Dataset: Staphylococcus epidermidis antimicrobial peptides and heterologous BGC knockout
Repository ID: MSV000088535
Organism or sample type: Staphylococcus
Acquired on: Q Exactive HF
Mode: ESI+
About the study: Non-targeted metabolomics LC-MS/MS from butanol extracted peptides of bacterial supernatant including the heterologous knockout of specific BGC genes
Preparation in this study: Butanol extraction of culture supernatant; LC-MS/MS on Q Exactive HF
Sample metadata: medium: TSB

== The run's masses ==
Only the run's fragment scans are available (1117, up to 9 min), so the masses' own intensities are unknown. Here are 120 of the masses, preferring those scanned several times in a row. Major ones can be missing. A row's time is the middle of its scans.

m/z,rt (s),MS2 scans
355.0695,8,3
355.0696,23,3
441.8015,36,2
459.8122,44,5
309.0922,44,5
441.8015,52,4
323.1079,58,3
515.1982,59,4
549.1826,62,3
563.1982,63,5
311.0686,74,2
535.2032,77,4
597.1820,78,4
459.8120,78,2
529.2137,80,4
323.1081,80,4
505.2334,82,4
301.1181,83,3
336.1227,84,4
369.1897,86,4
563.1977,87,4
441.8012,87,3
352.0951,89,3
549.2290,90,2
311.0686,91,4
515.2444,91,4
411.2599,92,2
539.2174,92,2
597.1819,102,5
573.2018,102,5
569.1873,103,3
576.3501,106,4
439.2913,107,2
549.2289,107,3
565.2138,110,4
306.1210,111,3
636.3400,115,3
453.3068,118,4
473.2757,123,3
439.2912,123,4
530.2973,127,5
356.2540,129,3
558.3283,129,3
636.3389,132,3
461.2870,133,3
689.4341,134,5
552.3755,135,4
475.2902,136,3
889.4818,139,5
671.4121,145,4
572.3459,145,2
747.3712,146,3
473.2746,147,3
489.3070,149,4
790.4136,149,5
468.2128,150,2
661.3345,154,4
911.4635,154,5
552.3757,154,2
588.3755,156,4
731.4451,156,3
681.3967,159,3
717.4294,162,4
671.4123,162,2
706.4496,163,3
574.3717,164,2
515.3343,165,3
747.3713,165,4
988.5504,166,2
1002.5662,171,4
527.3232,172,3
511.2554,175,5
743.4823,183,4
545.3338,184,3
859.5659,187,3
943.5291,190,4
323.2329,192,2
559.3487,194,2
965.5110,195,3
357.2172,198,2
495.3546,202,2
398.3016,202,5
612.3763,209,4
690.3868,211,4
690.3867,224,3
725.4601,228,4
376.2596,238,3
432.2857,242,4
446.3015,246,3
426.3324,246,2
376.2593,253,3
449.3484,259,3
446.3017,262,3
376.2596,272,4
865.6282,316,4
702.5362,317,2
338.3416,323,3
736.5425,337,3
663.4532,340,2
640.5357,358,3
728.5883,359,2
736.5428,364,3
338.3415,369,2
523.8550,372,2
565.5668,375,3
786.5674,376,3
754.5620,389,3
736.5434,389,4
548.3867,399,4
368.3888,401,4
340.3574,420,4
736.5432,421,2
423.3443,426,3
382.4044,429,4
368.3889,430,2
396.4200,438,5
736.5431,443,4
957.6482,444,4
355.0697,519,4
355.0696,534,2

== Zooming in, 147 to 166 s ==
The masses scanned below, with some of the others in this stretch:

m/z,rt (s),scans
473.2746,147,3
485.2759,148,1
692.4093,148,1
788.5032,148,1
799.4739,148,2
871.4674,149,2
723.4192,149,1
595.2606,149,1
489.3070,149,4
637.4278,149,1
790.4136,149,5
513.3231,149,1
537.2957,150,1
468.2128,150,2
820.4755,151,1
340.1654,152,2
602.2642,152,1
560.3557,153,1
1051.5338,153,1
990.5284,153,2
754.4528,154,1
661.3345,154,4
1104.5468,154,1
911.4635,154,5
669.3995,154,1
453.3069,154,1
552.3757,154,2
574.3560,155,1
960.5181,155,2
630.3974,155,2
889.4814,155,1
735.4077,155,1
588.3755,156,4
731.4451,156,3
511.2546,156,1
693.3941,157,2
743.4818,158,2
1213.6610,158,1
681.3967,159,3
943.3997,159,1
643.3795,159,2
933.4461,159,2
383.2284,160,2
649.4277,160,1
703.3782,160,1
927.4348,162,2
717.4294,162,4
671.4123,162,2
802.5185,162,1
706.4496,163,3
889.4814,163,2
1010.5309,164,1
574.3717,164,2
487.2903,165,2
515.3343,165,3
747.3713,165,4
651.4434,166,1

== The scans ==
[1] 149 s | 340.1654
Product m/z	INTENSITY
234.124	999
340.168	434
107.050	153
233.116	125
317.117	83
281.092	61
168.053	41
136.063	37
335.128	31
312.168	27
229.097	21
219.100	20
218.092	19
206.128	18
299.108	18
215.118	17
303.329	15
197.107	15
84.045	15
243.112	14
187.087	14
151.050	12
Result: Likely formula C19H21N3O3 ([M+H]+, ion C19H22N3O3+).
Fragment ions:
  340.168: precursor
  281.092: C16H13N2O3+ (loss of C3H9N)
  234.124: C12H16N3O2+
  233.116: C12H15N3O2+•
  107.050: C7H7O+

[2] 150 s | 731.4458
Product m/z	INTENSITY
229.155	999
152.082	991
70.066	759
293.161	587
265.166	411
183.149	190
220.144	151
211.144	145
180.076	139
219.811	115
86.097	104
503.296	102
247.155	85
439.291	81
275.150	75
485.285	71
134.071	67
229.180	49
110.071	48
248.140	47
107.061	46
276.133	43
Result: Fragments with one fitting formula: 152.082 C7H10N3O+, 134.071 C7H8N3+, 86.097 C5H12N+, 70.066 C4H8N+.

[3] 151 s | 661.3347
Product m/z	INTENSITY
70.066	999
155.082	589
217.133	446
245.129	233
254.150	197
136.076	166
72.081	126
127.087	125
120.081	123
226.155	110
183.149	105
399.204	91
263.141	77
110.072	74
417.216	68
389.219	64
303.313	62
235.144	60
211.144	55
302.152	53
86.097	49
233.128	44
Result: Likely formula C35H44N6O7 ([M+H]+, ion C35H45N6O7+). Likely class: Carboxylic acids and derivatives.
Fragment ions:
  399.204: C21H27N4O4+
  389.219: C20H29N4O4+
  263.141: C14H19N2O3+
  254.150: C12H20N3O3+
  245.129: C14H17N2O2+
  233.128: C13H17N2O2+
  226.155: C11H20N3O2+
  217.133: C13H17N2O+
  211.144: C11H19N2O2+
  183.149: C10H19N2O+
  155.082: C7H11N2O2+
  136.076: C8H10NO+
  127.087: C6H11N2O+
  120.081: C8H10N+
  110.072: C5H8N3+
  86.097: C5H12N+
  72.081: C4H10N+
  70.066: C4H8N+
Candidates for C35H44N6O7 [M+H]+, with the chance of each:
  CC(C)C1NC(=O)CNC(=O)C2CCCN2C(=O)C(Cc2ccccc2)NC(=O)C2CCCN2C(=O)C(Cc2ccc(O)cc2)NC1=O (in silico), p=0.13
  not listed, p=0.87

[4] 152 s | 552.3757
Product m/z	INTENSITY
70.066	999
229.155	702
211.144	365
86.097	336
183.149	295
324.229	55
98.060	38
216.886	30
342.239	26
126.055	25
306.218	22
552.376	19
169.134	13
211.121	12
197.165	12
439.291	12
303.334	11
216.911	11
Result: Likely formula C28H49N5O6 ([M+H]+, ion C28H50N5O6+). Likely class: Carboxylic acids and derivatives.
Fragment ions:
  552.376: precursor
  324.229: C17H30N3O3+
  229.155: C11H21N2O3+
  211.144: C11H19N2O2+
  183.149: C10H19N2O+
  86.097: C5H12N+
  70.066: C4H8N+
Candidates for C28H49N5O6 [M+H]+, with the chance of each:
  CC(C)CC(N)C(=O)N1CCCC1C(=O)NC(CC(C)C)C(=O)N1CCCC1C(=O)NC(CC(C)C)C(=O)O, p=0.22
  CCC(C)C(N)C(=O)N1CCCC1C(=O)NC(C(=O)N1CCCC1C(=O)NC(C(=O)O)C(C)CC)C(C)CC (in silico), p=0.14
  not listed, p=0.64

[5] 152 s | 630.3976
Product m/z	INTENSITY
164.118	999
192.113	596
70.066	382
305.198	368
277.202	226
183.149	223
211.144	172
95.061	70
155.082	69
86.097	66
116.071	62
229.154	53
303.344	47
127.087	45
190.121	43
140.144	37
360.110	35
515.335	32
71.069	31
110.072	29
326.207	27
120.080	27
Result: Ion formula probably C32H52N7O6+.
Fragment ions:
  305.198: C16H25N4O2+
  211.144: C11H19N2O2+
  192.113: C10H14N3O+
  183.149: C10H19N2O+
  164.118: C9H14N3+
  155.082: C7H11N2O2+
  127.087: C6H11N2O+
  116.071: C5H10NO2+
  95.061: C5H7N2+
  86.097: C5H12N+
  70.066: C4H8N+

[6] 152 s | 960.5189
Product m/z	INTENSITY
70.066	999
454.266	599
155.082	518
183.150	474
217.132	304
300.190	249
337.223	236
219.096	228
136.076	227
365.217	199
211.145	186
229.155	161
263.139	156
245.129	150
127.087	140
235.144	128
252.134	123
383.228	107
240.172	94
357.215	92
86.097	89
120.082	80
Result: Likely formula C49H69N9O11 ([M+H]+, ion C49H70N9O11+). Likely class: Carboxylic acids and derivatives.
Fragment ions:
  383.228: C17H35O9+
  365.217: C17H33O8+
  337.223: C16H33O7+
  300.190: C10H22N9O2+
  263.139: C14H19N2O3+
  252.134: C10H16N6O2+•
  245.129: C14H17N2O2+
  240.172: C12H22N3O2+
  235.144: C13H19N2O2+
  229.155: C11H21N2O3+
  217.132: C11H15N5+•
  211.145: C11H19N2O2+
  183.150: C10H19N2O+
  155.082: C7H11N2O2+
  136.076: C8H10NO+
  127.087: C6H11N2O+
  120.082: C8H10N+
  86.097: C5H12N+
  70.066: C4H8N+

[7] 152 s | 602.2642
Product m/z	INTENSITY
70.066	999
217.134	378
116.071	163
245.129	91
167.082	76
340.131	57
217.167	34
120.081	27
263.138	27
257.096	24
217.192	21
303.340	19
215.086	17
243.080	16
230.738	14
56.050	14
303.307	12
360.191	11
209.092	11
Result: Likely formula C29H39N5O7S ([M+H]+, ion C29H40N5O7S+). Likely class: Polypeptides.
Fragment ions:
  245.129: C14H17N2O2+
  217.134: C13H17N2O+
  167.082: C8H11N2O2+
  116.071: C5H10NO2+
  70.066: C4H8N+
Candidates for C29H39N5O7S [M+H]+, with the chance of each:
  CSCCC(NC(=O)C1CCC(=O)N1)C(=O)N1CCCC1C(=O)NC(Cc1ccccc1)C(=O)N1CCCC1C(=O)O (in silico), p=0.21
  not listed, p=0.79

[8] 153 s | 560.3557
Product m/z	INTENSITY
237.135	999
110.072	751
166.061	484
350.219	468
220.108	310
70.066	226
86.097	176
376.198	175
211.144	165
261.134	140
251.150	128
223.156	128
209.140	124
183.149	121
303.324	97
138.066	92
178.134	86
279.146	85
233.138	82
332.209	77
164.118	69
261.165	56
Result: Likely formula C28H45N7O5 ([M+H]+, ion C28H46N7O5+).
Fragment ions:
  350.219: C17H28N5O3+
  332.209: C17H26N5O2+
  303.324: C15H39N6+
  279.146: C13H19N4O3+
  261.165: C20H21+
  261.134: C11H15N7O+•
  251.150: C10H17N7O+•
  237.135: C11H17N4O2+
  233.138: C11H21O5+
  220.108: C11H14N3O2+
  211.144: C11H19N2O2+
  209.140: C10H17N4O+
  183.149: C10H19N2O+
  178.134: C10H16N3+
  166.061: C7H8N3O2+
  164.118: C9H14N3+
  138.066: C6H8N3O+
  110.072: C5H8N3+
  86.097: C5H12N+
  70.066: C4H8N+

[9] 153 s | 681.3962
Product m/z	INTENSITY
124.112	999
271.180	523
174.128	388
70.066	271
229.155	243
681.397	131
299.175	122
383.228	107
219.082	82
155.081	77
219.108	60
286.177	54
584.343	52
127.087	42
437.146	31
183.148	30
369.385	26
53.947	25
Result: Likely formula C36H52N6O7 ([M+H]+, ion C36H53N6O7+).
Fragment ions:
  681.397: precursor
  299.175: C18H23N2O2+
  286.177: C13H24N3O4+
  271.180: C17H23N2O+
  229.155: C11H21N2O3+
  174.128: C12H16N+
  155.081: C7H11N2O2+
  127.087: C6H11N2O+
  124.112: C8H14N+
  70.066: C4H8N+

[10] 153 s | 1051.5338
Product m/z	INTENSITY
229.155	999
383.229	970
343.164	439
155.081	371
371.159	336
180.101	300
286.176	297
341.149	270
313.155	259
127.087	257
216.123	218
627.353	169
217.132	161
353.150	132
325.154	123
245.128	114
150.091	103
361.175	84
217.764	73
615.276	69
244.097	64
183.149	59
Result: Likely formula C52H74N8O15 ([M+H]+, ion C52H75N8O15+). Likely class: Carboxylic acids and derivatives.
Fragment ions:
  371.159: C16H19N8O3+
  361.175: C15H21N8O3+
  353.150: C20H21N2O4+
  343.164: C15H19N8O2+
  341.149: C15H17N8O2+
  313.155: C18H21N2O3+
  286.176: C13H24N3O4+
  245.128: C12H15N5O+•
  229.155: C11H21N2O3+
  216.123: C10H18NO4+
  155.081: C7H11N2O2+
  150.091: C9H12NO+
  127.087: C6H11N2O+

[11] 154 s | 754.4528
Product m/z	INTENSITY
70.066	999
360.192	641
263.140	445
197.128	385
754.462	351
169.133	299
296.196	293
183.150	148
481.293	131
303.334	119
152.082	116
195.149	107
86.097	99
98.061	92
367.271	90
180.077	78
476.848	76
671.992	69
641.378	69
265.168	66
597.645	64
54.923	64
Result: Likely formula C39H59N7O8 ([M+H]+, ion C39H60N7O8+). Likely class: Polypeptides.
Fragment ions:
  360.192: C19H26N3O4+
  296.196: C13H24N6O2+•
  263.140: C14H19N2O3+
  197.128: C10H17N2O2+
  195.149: C11H19N2O+
  183.150: C10H19N2O+
  180.077: C8H10N3O2+
  152.082: C7H10N3O+
  98.061: C5H8NO+
  86.097: C5H12N+
  70.066: C4H8N+
Candidates for C39H59N7O8 [M+H]+, with the chance of each:
  CC(C)C(NC(=O)C1CCCN1)C(=O)NC(C(=O)NC(C(=O)N1CCCC1C(=O)N1CCCC1C(=O)NC(Cc1ccccc1)C(=O)O)C(C)C)C(C)C (in silico), p=0.08
  CC(C)C(N)C(=O)N1CCCC1C(=O)NC(C(=O)NC(C(=O)N1CCCC1C(=O)N1CCCC1C(=O)NC(Cc1ccccc1)C(=O)O)C(C)C)C(C)C (in silico), p=0.04
  not listed, p=0.88

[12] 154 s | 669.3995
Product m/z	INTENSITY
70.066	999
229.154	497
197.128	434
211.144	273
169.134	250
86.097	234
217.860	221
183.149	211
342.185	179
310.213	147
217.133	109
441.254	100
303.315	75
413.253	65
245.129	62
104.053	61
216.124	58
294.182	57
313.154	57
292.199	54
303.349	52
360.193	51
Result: Ion formula probably C32H57N6O7S+.
Fragment ions:
  441.254: C21H37N4O4S+
  310.213: C16H28N3O3+
  294.182: C15H24N3O3+
  292.199: C11H26N5O4+
  245.129: C14H17N2O2+
  229.154: C11H21N2O3+
  217.133: C13H17N2O+
  216.124: C10H18NO4+
  211.144: C11H19N2O2+
  197.128: C10H17N2O2+
  169.134: C9H17N2O+
  104.053: C4H10NS+
  86.097: C5H12N+
  70.066: C4H8N+
Candidates for C32H56N6O7S [M+H]+, with the chance of each:
  CCC(C)C(NC(=O)C(CCSC)NC(=O)C(CC(C)C)NC(=O)C(NC(=O)C1CCCN1)C(C)C)C(=O)N1CCCC1C(=O)O (in silico), p=0.11
  not listed, p=0.89

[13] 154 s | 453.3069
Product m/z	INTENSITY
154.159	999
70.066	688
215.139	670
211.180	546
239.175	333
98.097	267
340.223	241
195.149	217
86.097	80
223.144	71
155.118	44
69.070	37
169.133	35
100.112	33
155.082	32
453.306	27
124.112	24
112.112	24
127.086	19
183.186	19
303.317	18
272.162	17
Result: Likely formula C23H40N4O5 ([M+H]+, ion C23H41N4O5+).
Fragment ions:
  453.306: precursor
  239.175: C13H23N2O2+
  223.144: C12H19N2O2+
  215.139: C10H19N2O3+
  211.180: C12H23N2O+
  195.149: C11H19N2O+
  155.118: C8H15N2O+
  154.159: C10H20N+
  98.097: C6H12N+
  86.097: C5H12N+
  70.066: C4H8N+

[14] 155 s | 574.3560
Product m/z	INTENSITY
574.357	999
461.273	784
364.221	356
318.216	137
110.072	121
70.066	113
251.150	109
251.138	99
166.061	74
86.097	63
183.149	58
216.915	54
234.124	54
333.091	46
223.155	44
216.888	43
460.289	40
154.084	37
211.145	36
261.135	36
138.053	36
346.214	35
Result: Elutes with scan 4, and together they fit one molecule, C28H49N5O6, as [M+H]+ there and [M+Na]+ here. The ion is then C28H49N5NaO6+.
Fragment ions:
  574.357: precursor
  461.273: C22H38N4NaO5+
  364.221: C17H31N3NaO4+
  346.214: C19H28N3O3+
  318.216: C16H29N3NaO2+
  261.135: C13H17N4O2+
  251.150: C11H23O6+
  251.138: C11H20N2NaO3+
  234.124: C12H16N3O2+
  211.145: C11H19N2O2+
  183.149: C10H19N2O+
  166.061: C7H8N3O2+
  154.084: C6H13NNaO2+
  138.053: C5H9NNaO2+
  110.072: C5H8N3+
  86.097: C5H12N+
  70.066: C4H8N+

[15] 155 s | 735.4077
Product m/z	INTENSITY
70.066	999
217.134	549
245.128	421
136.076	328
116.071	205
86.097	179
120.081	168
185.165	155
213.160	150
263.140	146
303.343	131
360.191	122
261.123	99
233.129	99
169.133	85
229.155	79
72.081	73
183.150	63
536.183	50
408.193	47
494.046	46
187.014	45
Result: Likely formula C39H54N6O8 ([M+H]+, ion C39H55N6O8+). Likely class: Polypeptides.
Fragment ions:
  408.193: C23H26N3O4+
  360.191: C17H24N6O3+•
  263.140: C14H19N2O3+
  261.123: C14H17N2O3+
  245.128: C14H17N2O2+
  233.129: C13H17N2O2+
  229.155: C11H21N2O3+
  217.134: C13H17N2O+
  213.160: C11H21N2O2+
  185.165: C10H21N2O+
  183.150: C10H19N2O+
  169.133: C9H17N2O+
  136.076: C8H10NO+
  120.081: C8H10N+
  116.071: C5H10NO2+
  86.097: C5H12N+
  72.081: C4H10N+
  70.066: C4H8N+
Candidates for C39H54N6O8 [M+H]+, with the chance of each:
  CC(C)CC(N)C(=O)NC(C(=O)NC(Cc1ccc(O)cc1)C(=O)N1CCCC1C(=O)NC(Cc1ccccc1)C(=O)N1CCCC1C(=O)O)C(C)C, p=0.51
  not listed, p=0.49

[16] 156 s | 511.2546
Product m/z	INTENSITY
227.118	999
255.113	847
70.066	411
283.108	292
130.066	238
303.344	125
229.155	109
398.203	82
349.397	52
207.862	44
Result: Likely formula C27H34N4O6 ([M+H]+, ion C27H35N4O6+).
Fragment ions:
  283.108: C16H15N2O3+
  255.113: C15H15N2O2+
  229.155: C11H21N2O3+
  227.118: C14H15N2O+
  130.066: C9H8N+
  70.066: C4H8N+

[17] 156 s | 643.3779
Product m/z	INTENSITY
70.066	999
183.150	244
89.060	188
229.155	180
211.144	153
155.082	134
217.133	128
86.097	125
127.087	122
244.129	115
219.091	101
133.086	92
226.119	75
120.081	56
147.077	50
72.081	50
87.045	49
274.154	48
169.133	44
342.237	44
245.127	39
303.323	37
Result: Fragments with one fitting formula: 155.082 C7H11N2O2+, 147.077 C5H11N2O3+, 133.086 C6H13O3+, 127.087 C6H11N2O+, 120.081 C8H10N+, 89.060 C4H9O2+, 86.097 C5H12N+, 70.066 C4H8N+.

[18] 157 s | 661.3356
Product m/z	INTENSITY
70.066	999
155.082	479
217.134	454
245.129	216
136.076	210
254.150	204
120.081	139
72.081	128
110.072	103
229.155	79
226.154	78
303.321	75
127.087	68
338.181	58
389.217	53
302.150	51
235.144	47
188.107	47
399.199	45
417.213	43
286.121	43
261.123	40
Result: Likely formula C35H44N6O7 ([M+H]+, ion C35H45N6O7+).
Fragment ions:
  417.213: C21H29N4O5+
  399.199: C16H27N6O6+
  302.150: C16H20N3O3+
  254.150: C12H20N3O3+
  245.129: C14H17N2O2+
  235.144: C13H19N2O2+
  229.155: C11H21N2O3+
  217.134: C13H17N2O+
  188.107: C12H14NO+
  155.082: C7H11N2O2+
  136.076: C8H10NO+
  127.087: C6H11N2O+
  120.081: C8H10N+
  110.072: C5H8N3+
  72.081: C4H10N+
  70.066: C4H8N+
Candidates for C35H44N6O7 [M+H]+, with the chance of each:
  CC(C)C1NC(=O)CNC(=O)C2CCCN2C(=O)C(Cc2ccccc2)NC(=O)C2CCCN2C(=O)C(Cc2ccc(O)cc2)NC1=O (in silico), p=0.13
  not listed, p=0.87

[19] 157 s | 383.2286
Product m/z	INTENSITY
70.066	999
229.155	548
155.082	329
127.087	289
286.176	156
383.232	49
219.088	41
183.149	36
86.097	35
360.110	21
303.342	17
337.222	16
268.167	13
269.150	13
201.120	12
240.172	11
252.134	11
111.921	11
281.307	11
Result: Likely formula C18H30N4O5 ([M+H]+, ion C18H31N4O5+).
Fragment ions:
  383.232: precursor
  286.176: C13H24N3O4+ (loss of C5H7NO)
  229.155: C11H21N2O3+
  155.082: C7H11N2O2+
  127.087: C6H11N2O+
  70.066: C4H8N+
Candidates for C18H30N4O5 [M+H]+, with the chance of each:
  CC(C)CC(NC(=O)C1CCCN1C(=O)C1CCCN1C(=O)CN)C(=O)O (in silico), p=0.10
  CCC(C)C(NC(=O)C1CCCN1C(=O)C1CCCN1C(=O)CN)C(=O)O (in silico), p=0.06
  not listed, p=0.84

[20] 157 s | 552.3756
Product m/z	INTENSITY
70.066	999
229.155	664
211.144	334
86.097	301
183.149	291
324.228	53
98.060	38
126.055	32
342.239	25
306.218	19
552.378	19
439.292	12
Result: Likely formula C28H49N5O6 ([M+H]+, ion C28H50N5O6+). Likely class: Carboxylic acids and derivatives.
Fragment ions:
  552.378: precursor
  229.155: C11H21N2O3+
  211.144: C11H19N2O2+
  183.149: C10H19N2O+
  86.097: C5H12N+
  70.066: C4H8N+
Candidates for C28H49N5O6 [M+H]+, with the chance of each:
  CC(C)CC(N)C(=O)N1CCCC1C(=O)NC(CC(C)C)C(=O)N1CCCC1C(=O)NC(CC(C)C)C(=O)O, p=0.22
  CCC(C)C(N)C(=O)N1CCCC1C(=O)NC(C(=O)N1CCCC1C(=O)NC(C(=O)O)C(C)CC)C(C)CC (in silico), p=0.14
  not listed, p=0.64

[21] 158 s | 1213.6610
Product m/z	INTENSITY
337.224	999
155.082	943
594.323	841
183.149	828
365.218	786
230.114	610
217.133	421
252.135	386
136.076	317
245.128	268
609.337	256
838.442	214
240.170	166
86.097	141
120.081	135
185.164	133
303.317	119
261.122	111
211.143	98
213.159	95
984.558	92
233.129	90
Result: Tentatively CCC(C)C(NC(=O)C1CCCN1C(=O)CNC(=O)C1CCCN1C(=O)C(Cc1ccccc1)NC(=O)C1CCCN1C(=O)C(Cc1ccc(O)cc1)NC(=O)C(NC(=O)C(N)CC(C)C)C(C)C)C(=O)N1CCCC1C(=O)NC(CC(N)=O)C(=O)O or a related isomer (C61H88N12O14, [M+H]+).
Fragment ions:
  365.218: C17H33O8+
  261.122: C10H13N8O+
  252.135: C12H18N3O3+
  245.128: C12H15N5O+•
  240.170: C12H22N3O2+
  233.129: C13H17N2O2+
  230.114: C9H16N3O4+
  217.133: C13H17N2O+
  185.164: C10H21N2O+
  183.149: C10H19N2O+
  155.082: C7H11N2O2+
  136.076: C8H10NO+
  120.081: C8H10N+
  86.097: C5H12N+
Candidates for C61H88N12O14 [M+H]+, with the chance of each:
  CCC(C)C(NC(=O)C1CCCN1C(=O)CNC(=O)C1CCCN1C(=O)C(Cc1ccccc1)NC(=O)C1CCCN1C(=O)C(Cc1ccc(O)cc1)NC(=O)C(NC(=O)C(N)CC(C)C)C(C)C)C(=O)N1CCCC1C(=O)NC(CC(N)=O)C(=O)O, p=0.29
  not listed, p=0.71

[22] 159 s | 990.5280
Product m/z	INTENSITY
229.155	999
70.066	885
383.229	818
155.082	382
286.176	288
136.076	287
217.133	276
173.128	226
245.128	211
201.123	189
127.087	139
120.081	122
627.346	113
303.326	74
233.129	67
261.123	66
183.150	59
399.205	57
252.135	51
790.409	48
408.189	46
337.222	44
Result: Likely formula C50H71N9O12 ([M+H]+, ion C50H72N9O12+).
Fragment ions:
  286.176: C11H22N6O3+•
  261.123: C14H17N2O3+
  252.135: C12H18N3O3+
  245.128: C12H15N5O+•
  233.129: C13H17N2O2+
  229.155: C11H21N2O3+
  217.133: C13H17N2O+
  201.123: C9H17N2O3+
  183.150: C10H19N2O+
  173.128: C8H17N2O2+
  155.082: C7H11N2O2+
  136.076: C8H10NO+
  127.087: C6H11N2O+
  120.081: C8H10N+
  70.066: C4H8N+

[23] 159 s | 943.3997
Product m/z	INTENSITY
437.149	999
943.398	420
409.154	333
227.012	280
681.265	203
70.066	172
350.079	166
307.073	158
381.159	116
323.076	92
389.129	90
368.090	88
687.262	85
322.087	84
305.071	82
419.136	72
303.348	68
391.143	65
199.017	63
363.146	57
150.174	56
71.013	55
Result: Fragments with one fitting formula: 71.013 C3H3O2+, 70.066 C4H8N+.

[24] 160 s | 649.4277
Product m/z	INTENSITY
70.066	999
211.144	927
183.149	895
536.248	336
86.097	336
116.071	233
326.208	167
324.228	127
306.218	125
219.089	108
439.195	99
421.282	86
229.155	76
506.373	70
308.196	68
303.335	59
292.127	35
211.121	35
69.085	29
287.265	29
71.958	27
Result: Likely formula C33H56N6O7 ([M+H]+, ion C33H57N6O7+). Likely class: Polypeptides.
Fragment ions:
  439.195: C18H27N6O7+
  421.282: C22H37N4O4+
  326.208: C16H28N3O4+
  324.228: C15H28N6O2+•
  306.218: C17H28N3O2+
  229.155: C11H21N2O3+
  219.089: C10H11N4O2+
  211.144: C11H19N2O2+
  183.149: C10H19N2O+
  116.071: C5H10NO2+
  86.097: C5H12N+
  70.066: C4H8N+

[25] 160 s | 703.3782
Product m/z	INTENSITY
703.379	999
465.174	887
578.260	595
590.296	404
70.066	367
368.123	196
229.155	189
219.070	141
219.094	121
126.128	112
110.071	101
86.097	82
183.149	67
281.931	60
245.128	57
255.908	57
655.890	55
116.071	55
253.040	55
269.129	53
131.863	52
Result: Appears at about the same time as scan 9, and the two masses fit one molecule, C36H52N6O7, as [M+H]+ there and [M+Na]+ here. The ion is then C36H52N6NaO7+.
Fragment ions:
  703.379: precursor
  590.296: C30H41N5NaO6+
  578.260: C28H37N5NaO7+
  465.174: C22H26N4NaO6+
  368.123: C17H19N3NaO5+
  269.129: C16H17N2O2+
  245.128: C14H17N2O2+
  229.155: C11H21N2O3+
  219.070: C4H12N4NaO5+
  183.149: C10H19N2O+
  126.128: C8H16N+
  116.071: C5H10NO2+
  110.071: C5H8N3+
  86.097: C5H12N+
  70.066: C4H8N+

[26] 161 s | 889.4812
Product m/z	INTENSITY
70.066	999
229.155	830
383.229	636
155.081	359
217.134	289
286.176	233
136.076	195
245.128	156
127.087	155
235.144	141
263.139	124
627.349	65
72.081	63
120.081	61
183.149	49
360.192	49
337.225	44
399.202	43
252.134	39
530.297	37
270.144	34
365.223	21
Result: Tentatively CCC(C)C(NC(=O)C1CCCN1C(=O)CNC(=O)C1CCCN1C(=O)C(Cc1ccccc1)NC(=O)C1CCCN1C(=O)C(Cc1ccc(O)cc1)NC(=O)C(N)C(C)C)C(=O)O or a related isomer (C46H64N8O10, [M+H]+). Likely class: Carboxylic acids and derivatives.
Fragment ions:
  399.202: C20H31O8+
  360.192: C19H26N3O4+
  286.176: C13H24N3O4+
  263.139: C14H19N2O3+
  245.128: C14H17N2O2+
  235.144: C13H19N2O2+
  229.155: C11H21N2O3+
  217.134: C13H17N2O+
  183.149: C10H19N2O+
  155.081: C7H11N2O2+
  136.076: C8H10NO+
  127.087: C6H11N2O+
  120.081: C8H10N+
  72.081: C4H10N+
  70.066: C4H8N+
Candidates for C46H64N8O10 [M+H]+, with the chance of each:
  CCC(C)C(NC(=O)C1CCCN1C(=O)CNC(=O)C1CCCN1C(=O)C(Cc1ccccc1)NC(=O)C1CCCN1C(=O)C(Cc1ccc(O)cc1)NC(=O)C(N)C(C)C)C(=O)O, p=0.23
  CCC(C)C(NC(=O)C1CCCN1C(=O)CNC(=O)C1CCCN1C(=O)C(Cc1ccccc1)NC(=O)C1CCCN1C(=O)C(NC(=O)C(N)Cc1ccc(O)cc1)C(C)C)C(=O)O (in silico), p=0.03
  not listed, p=0.74

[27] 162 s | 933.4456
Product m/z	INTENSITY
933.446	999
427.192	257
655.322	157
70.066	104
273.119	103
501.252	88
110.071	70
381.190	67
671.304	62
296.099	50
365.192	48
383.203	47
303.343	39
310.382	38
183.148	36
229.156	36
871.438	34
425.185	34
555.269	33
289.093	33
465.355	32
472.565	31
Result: Elutes with scan 26, and the two masses fit one molecule, C46H64N8O10, as [M+H]+ there and [M+2Na-H]+ here. Going by this scan only: Fragments with one fitting formula: 110.071 C5H8N3+, 70.066 C4H8N+.

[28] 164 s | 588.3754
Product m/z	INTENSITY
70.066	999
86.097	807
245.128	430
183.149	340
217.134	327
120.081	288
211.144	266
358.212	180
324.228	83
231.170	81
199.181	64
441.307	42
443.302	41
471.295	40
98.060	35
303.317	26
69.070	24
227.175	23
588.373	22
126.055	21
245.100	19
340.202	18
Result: Tentatively CCC(C)C(NC(=O)C1CCCN1C(=O)C(N)Cc1ccccc1)C(=O)NC(CC(C)C)C(=O)NC(C(=O)O)C(C)C or a related isomer (C31H49N5O6, [M+H]+).
Fragment ions:
  588.373: precursor
  443.302: C25H39N4O3+
  324.228: C17H30N3O3+
  245.128: C14H17N2O2+
  231.170: C11H23N2O3+
  217.134: C13H17N2O+
  211.144: C11H19N2O2+
  199.181: C11H23N2O+
  183.149: C10H19N2O+
  120.081: C8H10N+
  86.097: C5H12N+
  70.066: C4H8N+

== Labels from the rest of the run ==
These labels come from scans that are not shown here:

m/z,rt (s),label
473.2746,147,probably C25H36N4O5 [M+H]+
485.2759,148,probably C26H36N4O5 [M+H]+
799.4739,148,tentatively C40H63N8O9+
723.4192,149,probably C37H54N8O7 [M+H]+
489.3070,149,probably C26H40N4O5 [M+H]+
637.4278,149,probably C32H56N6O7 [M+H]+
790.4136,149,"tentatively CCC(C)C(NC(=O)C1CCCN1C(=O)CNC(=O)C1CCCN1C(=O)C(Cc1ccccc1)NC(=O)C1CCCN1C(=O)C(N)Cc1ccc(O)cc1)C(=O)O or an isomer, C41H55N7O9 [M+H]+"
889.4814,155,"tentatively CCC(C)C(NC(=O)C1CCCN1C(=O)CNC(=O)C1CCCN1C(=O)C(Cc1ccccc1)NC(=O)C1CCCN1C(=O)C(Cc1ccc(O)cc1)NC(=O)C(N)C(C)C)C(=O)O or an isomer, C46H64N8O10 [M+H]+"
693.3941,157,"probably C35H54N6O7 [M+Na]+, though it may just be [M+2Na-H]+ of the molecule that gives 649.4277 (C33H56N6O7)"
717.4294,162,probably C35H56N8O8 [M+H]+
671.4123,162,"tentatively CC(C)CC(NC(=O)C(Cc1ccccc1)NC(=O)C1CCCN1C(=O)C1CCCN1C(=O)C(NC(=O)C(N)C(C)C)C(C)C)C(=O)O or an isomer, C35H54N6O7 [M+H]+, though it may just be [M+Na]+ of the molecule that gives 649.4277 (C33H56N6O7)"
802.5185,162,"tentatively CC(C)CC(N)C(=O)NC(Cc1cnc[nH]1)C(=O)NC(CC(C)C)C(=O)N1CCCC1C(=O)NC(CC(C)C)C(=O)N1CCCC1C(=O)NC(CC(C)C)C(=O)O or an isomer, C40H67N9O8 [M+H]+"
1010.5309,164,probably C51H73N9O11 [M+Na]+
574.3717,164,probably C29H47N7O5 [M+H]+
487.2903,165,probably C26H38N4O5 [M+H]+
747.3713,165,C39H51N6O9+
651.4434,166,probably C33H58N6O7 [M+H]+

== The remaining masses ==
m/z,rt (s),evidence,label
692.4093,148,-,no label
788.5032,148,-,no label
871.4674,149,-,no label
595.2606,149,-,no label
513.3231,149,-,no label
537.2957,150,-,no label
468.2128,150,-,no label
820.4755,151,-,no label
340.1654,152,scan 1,probably C19H21N3O3 [M+H]+
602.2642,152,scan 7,probably C29H39N5O7S [M+H]+
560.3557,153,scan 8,probably C28H45N7O5 [M+H]+
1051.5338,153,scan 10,probably C52H74N8O15 [M+H]+
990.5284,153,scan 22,probably C50H71N9O12 [M+H]+
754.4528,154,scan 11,probably C39H59N7O8 [M+H]+
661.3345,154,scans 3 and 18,probably C35H44N6O7 [M+H]+
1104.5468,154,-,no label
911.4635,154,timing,probably [M+Na]+ of the molecule that gives 889.4814 (C46H64N8O10)
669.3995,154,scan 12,tentatively C32H57N6O7S+
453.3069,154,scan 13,probably C23H40N4O5 [M+H]+
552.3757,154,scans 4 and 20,probably C28H49N5O6 [M+H]+
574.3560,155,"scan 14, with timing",probably [M+Na]+ of the molecule that gives 552.3757 (C28H49N5O6)
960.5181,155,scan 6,probably C49H69N9O11 [M+H]+
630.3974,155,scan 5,tentatively C32H52N7O6+
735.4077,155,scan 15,probably C39H54N6O8 [M+H]+
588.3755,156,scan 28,"tentatively CCC(C)C(NC(=O)C1CCCN1C(=O)C(N)Cc1ccccc1)C(=O)NC(CC(C)C)C(=O)NC(C(=O)O)C(C)C or an isomer, C31H49N5O6 [M+H]+"
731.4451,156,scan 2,no label
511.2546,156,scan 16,probably C27H34N4O6 [M+H]+
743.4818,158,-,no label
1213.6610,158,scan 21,"tentatively CCC(C)C(NC(=O)C1CCCN1C(=O)CNC(=O)C1CCCN1C(=O)C(Cc1ccccc1)NC(=O)C1CCCN1C(=O)C(Cc1ccc(O)cc1)NC(=O)C(NC(=O)C(N)CC(C)C)C(C)C)C(=O)N1CCCC1C(=O)NC(CC(N)=O)C(=O)O or an isomer, C61H88N12O14 [M+H]+"
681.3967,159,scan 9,probably C36H52N6O7 [M+H]+
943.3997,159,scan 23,no label
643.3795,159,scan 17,no label
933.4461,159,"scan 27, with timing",probably [M+2Na-H]+ of the molecule that gives 889.4814 (C46H64N8O10)
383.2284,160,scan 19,probably C18H30N4O5 [M+H]+
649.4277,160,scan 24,probably C33H56N6O7 [M+H]+
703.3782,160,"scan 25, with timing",probably [M+Na]+ of the molecule that gives 681.3967 (C36H52N6O7)
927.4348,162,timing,probably [M+K]+ of the molecule that gives 889.4814 (C46H64N8O10)
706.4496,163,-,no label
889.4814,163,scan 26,"tentatively CCC(C)C(NC(=O)C1CCCN1C(=O)CNC(=O)C1CCCN1C(=O)C(Cc1ccccc1)NC(=O)C1CCCN1C(=O)C(Cc1ccc(O)cc1)NC(=O)C(N)C(C)C)C(=O)O or an isomer, C46H64N8O10 [M+H]+"
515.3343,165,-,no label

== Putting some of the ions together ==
- At 154 s, 2 masses probably come from one molecule, C28H49N5O6: 552.3757 [M+H]+ and 574.3560 [M+Na]+.
- At 155 s, 2 masses probably come from one molecule, tentatively CCC(C)C(NC(=O)C1CCCN1C(=O)CNC(=O)C1CCCN1C(=O)C(Cc1ccccc1)NC(=O)C1CCCN1C(=O)C(Cc1ccc(O)cc1)NC(=O)C(N)C(C)C)C(=O)O or an isomer (C46H64N8O10): 889.4814 [M+H]+ and 911.4635 [M+Na]+.
- At 159 s, 2 masses probably come from one molecule, C36H52N6O7: 681.3967 [M+H]+ and 703.3782 [M+Na]+.
- At 163 s, 3 masses probably come from one molecule, tentatively CCC(C)C(NC(=O)C1CCCN1C(=O)CNC(=O)C1CCCN1C(=O)C(Cc1ccccc1)NC(=O)C1CCCN1C(=O)C(Cc1ccc(O)cc1)NC(=O)C(N)C(C)C)C(=O)O or an isomer (C46H64N8O10): 889.4814 [M+H]+, 927.4348 [M+K]+ and 933.4461 [M+2Na-H]+.